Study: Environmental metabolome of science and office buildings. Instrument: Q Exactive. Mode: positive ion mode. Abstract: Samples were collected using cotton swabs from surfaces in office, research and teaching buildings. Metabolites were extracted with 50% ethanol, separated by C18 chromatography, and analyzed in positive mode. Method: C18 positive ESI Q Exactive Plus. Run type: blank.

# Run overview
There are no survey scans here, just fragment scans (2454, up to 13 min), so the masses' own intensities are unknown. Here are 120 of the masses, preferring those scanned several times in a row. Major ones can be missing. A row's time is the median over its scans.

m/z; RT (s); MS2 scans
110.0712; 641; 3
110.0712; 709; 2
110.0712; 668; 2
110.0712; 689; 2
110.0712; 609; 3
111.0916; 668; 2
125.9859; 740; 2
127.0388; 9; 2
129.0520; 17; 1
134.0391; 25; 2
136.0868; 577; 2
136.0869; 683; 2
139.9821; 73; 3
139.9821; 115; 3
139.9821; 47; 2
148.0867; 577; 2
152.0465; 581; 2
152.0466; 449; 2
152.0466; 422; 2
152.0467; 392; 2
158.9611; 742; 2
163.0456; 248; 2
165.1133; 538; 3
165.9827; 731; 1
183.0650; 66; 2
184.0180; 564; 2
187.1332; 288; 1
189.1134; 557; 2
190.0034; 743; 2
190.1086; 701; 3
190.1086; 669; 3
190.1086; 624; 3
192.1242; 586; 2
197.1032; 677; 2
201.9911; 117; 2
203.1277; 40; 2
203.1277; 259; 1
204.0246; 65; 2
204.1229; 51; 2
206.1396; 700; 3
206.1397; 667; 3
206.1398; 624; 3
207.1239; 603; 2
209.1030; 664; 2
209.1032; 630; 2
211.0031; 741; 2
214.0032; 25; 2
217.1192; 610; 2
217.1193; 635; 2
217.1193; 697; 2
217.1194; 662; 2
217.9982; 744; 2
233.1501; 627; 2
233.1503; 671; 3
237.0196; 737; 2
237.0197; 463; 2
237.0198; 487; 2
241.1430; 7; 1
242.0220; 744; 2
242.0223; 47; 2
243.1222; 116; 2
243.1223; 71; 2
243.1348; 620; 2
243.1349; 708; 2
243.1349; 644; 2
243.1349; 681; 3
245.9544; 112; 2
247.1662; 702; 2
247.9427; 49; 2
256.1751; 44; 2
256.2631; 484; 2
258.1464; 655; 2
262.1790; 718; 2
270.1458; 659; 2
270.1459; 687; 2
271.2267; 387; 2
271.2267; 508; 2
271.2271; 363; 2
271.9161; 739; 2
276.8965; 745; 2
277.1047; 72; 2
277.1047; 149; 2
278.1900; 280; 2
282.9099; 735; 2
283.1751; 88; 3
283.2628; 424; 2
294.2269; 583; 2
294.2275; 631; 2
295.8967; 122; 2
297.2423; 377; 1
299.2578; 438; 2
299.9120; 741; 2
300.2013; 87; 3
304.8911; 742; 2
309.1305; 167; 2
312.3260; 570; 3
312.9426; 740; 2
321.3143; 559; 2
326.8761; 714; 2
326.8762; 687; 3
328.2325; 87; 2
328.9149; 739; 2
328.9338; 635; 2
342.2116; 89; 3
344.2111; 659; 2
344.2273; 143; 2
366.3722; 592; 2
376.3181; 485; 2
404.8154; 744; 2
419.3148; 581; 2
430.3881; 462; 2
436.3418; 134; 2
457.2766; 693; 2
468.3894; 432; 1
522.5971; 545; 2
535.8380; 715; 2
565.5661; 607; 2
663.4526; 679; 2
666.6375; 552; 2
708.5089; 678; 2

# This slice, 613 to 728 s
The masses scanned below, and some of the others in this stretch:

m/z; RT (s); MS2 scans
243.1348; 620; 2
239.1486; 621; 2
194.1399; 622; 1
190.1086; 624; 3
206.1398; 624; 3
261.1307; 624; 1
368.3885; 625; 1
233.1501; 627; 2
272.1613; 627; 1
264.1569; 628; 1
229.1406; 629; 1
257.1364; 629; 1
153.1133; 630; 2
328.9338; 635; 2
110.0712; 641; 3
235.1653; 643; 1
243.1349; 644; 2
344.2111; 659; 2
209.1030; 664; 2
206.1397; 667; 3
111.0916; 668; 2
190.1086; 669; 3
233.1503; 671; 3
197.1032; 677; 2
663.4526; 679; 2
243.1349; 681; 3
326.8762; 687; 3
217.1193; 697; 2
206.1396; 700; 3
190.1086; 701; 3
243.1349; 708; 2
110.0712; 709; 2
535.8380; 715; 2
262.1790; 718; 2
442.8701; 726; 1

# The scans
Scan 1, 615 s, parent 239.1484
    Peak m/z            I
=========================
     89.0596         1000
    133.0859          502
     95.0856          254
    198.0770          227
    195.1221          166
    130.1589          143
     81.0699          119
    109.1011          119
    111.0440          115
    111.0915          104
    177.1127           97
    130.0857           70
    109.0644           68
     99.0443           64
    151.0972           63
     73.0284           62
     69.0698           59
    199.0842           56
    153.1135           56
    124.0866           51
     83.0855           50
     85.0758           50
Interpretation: Ion C10H23O6+, likely [M+H]+ of C10H22O6; structure open.
Possible structures for C10H22O6 [M+H]+ (probability): pentaethylene glycol, OCCOCCOCCOCCOCCO, p=20%; other, p=80%
Peak formulas, by exact mass: 195.1221 C8H19O5+; 177.1127 C8H17O4+; 151.0972 C6H15O4+; 133.0859 C6H13O3+; 111.0440 C6H7O2+; 109.1011 C8H13+; 109.0644 C7H9O+; 99.0443 C5H7O2+; 95.0856 C7H11+; 89.0596 C4H9O2+; 83.0855 C6H11+; 81.0699 C6H9+; 73.0284 C3H5O2+; 69.0698 C5H9+

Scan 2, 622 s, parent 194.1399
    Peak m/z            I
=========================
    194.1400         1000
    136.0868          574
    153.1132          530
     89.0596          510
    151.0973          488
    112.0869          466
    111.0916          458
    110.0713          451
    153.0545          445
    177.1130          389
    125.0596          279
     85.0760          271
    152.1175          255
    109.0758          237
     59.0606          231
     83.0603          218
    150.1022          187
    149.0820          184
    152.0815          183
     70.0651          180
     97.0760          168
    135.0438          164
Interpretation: Ion formula probably C9H16N5+.
Peak formulas, by exact mass: 194.1400 C9H16N5+ precursor; 153.1132 C7H13N4+; 152.1175 C8H14N3+; 151.0973 C7H11N4+; 150.1022 C8H12N3+; 149.0820 C7H9N4+; 136.0868 C7H10N3+; 112.0869 C5H10N3+; 111.0916 C6H11N2+; 110.0713 C5H8N3+; 109.0758 C6H9N2+; 97.0760 C5H9N2+; 85.0760 C4H9N2+; 83.0603 C4H7N2+; 70.0651 C4H8N+; 59.0606 C2H7N2+

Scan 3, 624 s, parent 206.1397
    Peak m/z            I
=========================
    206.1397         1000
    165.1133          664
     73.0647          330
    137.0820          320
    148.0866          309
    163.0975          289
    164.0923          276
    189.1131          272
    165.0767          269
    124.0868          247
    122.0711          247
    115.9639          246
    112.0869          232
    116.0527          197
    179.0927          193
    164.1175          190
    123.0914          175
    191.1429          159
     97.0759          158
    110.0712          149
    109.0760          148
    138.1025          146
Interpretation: Ion formula probably C10H16N5+.
Peak formulas, by exact mass: 206.1397 C10H16N5+ precursor; 189.1131 C10H13N4+; 165.1133 C8H13N4+; 164.1175 C9H14N3+; 164.0923 C7H10N5+; 163.0975 C8H11N4+; 148.0866 C8H10N3+; 138.1025 C7H12N3+; 137.0820 C6H9N4+; 124.0868 C6H10N3+; 123.0914 C7H11N2+; 122.0711 C6H8N3+; 112.0869 C5H10N3+; 110.0712 C5H8N3+; 109.0760 C6H9N2+; 97.0759 C5H9N2+

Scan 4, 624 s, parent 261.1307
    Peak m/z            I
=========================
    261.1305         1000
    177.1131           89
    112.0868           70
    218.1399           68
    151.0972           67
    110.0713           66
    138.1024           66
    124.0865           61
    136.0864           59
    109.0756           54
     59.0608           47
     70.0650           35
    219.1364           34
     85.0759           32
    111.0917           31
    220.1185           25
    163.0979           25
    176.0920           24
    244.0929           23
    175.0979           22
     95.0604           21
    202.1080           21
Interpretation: By mass alone: 163.0979 C8H11N4+, 151.0972 C7H11N4+, 138.1024 C7H12N3+, 136.0864 C7H10N3+, 124.0865 C6H10N3+, 112.0868 C5H10N3+, 111.0917 C6H11N2+, 110.0713 C5H8N3+, 109.0756 C6H9N2+, 95.0604 C5H7N2+, 85.0759 C4H9N2+, 70.0650 C4H8N+. Possible markers: 110.0713 (histidine immonium), 70.0650 (proline immonium). No confident formula. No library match.

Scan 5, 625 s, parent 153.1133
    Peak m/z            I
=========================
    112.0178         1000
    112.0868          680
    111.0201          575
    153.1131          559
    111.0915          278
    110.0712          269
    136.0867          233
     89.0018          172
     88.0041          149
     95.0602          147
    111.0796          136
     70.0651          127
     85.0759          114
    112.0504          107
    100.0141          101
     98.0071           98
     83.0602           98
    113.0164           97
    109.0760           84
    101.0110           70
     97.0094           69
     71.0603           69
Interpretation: Composition C7H13N4+; not identified further.

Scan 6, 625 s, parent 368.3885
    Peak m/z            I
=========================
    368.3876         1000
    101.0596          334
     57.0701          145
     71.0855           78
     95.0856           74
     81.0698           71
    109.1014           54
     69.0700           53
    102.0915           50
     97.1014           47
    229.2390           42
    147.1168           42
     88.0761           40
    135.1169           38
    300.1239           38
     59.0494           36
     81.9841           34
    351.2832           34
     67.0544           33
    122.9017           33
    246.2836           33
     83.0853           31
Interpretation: Ion formula probably C24H50NO+. This spectrum alone may not be enough to confirm it.
Possible structures for C24H49NO [M+H]+ (probability): tetracosanamide, CCCCCCCCCCCCCCCCCCCCCCCC(N)=O, p=22%; other, p=78%
Peak formulas, by exact mass: 368.3876 C24H50NO+ precursor; 135.1169 C10H15+; 109.1014 C8H13+; 102.0915 C5H12NO+; 97.1014 C7H13+; 95.0856 C7H11+; 88.0761 C4H10NO+; 83.0853 C6H11+; 81.0698 C6H9+; 71.0855 C5H11+; 69.0700 C5H9+; 67.0544 C5H7+; 59.0494 C3H7O+; 57.0701 C4H9+

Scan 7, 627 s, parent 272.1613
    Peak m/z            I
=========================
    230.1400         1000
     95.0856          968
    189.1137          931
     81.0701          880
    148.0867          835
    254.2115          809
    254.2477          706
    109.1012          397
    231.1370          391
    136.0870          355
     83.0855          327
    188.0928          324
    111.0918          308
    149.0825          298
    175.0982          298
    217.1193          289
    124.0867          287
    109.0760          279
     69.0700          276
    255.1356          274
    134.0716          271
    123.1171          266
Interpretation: Precursor loses NH3 to 255.1356. By mass alone: 136.0870 C7H10N3+, 124.0867 C6H10N3+, 123.1171 C9H15+, 111.0918 C6H11N2+, 109.1012 C8H13+, 109.0760 C6H9N2+, 95.0856 C7H11+, 83.0855 C6H11+, 81.0701 C6H9+, 69.0700 C5H9+. Ranked ion formulas (unconfirmed): C13H18N7+ 0.22. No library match.

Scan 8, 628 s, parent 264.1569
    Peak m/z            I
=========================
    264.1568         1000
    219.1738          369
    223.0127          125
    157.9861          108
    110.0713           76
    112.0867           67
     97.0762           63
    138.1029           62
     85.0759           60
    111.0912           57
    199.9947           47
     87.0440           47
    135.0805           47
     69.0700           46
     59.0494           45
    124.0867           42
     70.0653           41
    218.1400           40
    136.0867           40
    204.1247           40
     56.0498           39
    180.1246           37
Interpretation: By mass alone: 112.0867 C5H10N3+, 111.0912 C6H11N2+, 97.0762 C5H9N2+, 87.0440 C4H7O2+, 85.0759 C4H9N2+, 70.0653 C4H8N+, 69.0700 C5H9+, 59.0494 C3H7O+, 56.0498 C3H6N+. No confident formula. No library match.

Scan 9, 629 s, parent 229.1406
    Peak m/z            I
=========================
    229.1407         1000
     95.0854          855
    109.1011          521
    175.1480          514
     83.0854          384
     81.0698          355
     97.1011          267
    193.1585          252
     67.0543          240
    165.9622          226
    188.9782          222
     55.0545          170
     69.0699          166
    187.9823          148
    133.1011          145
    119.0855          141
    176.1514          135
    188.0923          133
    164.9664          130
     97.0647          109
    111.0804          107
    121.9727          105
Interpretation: No confident formula. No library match.

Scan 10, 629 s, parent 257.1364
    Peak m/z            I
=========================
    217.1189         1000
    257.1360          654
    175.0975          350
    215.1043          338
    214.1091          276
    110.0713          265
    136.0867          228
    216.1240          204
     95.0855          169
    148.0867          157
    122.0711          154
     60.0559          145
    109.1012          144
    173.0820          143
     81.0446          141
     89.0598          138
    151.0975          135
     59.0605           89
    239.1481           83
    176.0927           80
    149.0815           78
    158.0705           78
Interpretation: By mass alone: 151.0975 C7H11N4+, 148.0867 C8H10N3+, 136.0867 C7H10N3+, 122.0711 C6H8N3+, 110.0713 C5H8N3+, 95.0855 C7H11+, 89.0598 C4H9O2+, 81.0446 C4H5N2+, 59.0605 C2H7N2+. Possible markers: 110.0713 (histidine immonium). No confident formula. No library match.

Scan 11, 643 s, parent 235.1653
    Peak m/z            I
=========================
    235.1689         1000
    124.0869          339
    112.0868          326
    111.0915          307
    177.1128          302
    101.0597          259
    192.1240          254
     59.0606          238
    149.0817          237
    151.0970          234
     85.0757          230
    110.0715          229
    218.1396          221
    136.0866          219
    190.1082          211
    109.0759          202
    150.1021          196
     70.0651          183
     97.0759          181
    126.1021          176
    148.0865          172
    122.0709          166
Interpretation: Precursor loses NH3 to 218.1396, C2H7N to 190.1082. By mass alone: 150.1021 C8H12N3+, 149.0817 C7H9N4+, 148.0865 C8H10N3+, 136.0866 C7H10N3+, 126.1021 C6H12N3+, 124.0869 C6H10N3+, 122.0709 C6H8N3+, 112.0868 C5H10N3+, 110.0715 C5H8N3+, 101.0597 C5H9O2+, 85.0757 C4H9N2+, 70.0651 C4H8N+, 59.0606 C2H7N2+. Possible markers: 110.0715 (histidine immonium), 70.0651 (proline immonium). No confident formula. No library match.

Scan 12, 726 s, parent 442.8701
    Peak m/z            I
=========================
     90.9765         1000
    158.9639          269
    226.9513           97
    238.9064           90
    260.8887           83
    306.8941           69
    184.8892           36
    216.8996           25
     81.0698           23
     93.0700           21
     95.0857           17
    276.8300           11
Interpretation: Likely inorganic or metal-containing ion.

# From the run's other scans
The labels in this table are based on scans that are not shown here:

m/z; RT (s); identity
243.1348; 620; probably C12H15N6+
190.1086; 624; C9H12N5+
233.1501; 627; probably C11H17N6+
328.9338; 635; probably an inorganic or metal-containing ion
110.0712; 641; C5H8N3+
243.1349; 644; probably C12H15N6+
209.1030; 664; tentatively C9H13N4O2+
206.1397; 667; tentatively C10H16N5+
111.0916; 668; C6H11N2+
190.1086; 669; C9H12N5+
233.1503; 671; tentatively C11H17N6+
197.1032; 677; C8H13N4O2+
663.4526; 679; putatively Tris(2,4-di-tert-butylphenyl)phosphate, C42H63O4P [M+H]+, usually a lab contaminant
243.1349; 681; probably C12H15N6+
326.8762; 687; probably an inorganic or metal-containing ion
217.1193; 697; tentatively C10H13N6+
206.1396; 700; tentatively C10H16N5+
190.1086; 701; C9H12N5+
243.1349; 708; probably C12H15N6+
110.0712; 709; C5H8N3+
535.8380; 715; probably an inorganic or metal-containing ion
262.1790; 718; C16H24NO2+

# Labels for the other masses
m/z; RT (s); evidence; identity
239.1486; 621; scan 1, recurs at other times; probably C10H22O6 [M+H]+ (perhaps background, or a peak's tail)
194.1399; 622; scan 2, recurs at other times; tentatively C9H16N5+ (perhaps background, or a peak's tail)
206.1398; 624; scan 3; tentatively C10H16N5+
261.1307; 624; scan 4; not assigned
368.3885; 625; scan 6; tentatively C24H50NO+
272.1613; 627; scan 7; not assigned
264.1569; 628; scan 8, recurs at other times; not assigned (perhaps background, or a peak's tail)
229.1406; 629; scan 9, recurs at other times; not assigned (perhaps background, or a peak's tail)
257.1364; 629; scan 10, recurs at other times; not assigned (perhaps background, or a peak's tail)
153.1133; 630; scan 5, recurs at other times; probably C7H13N4+ (perhaps background, or a peak's tail)
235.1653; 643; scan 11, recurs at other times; not assigned (perhaps background, or a peak's tail)
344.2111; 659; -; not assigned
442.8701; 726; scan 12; probably an inorganic or metal-containing ion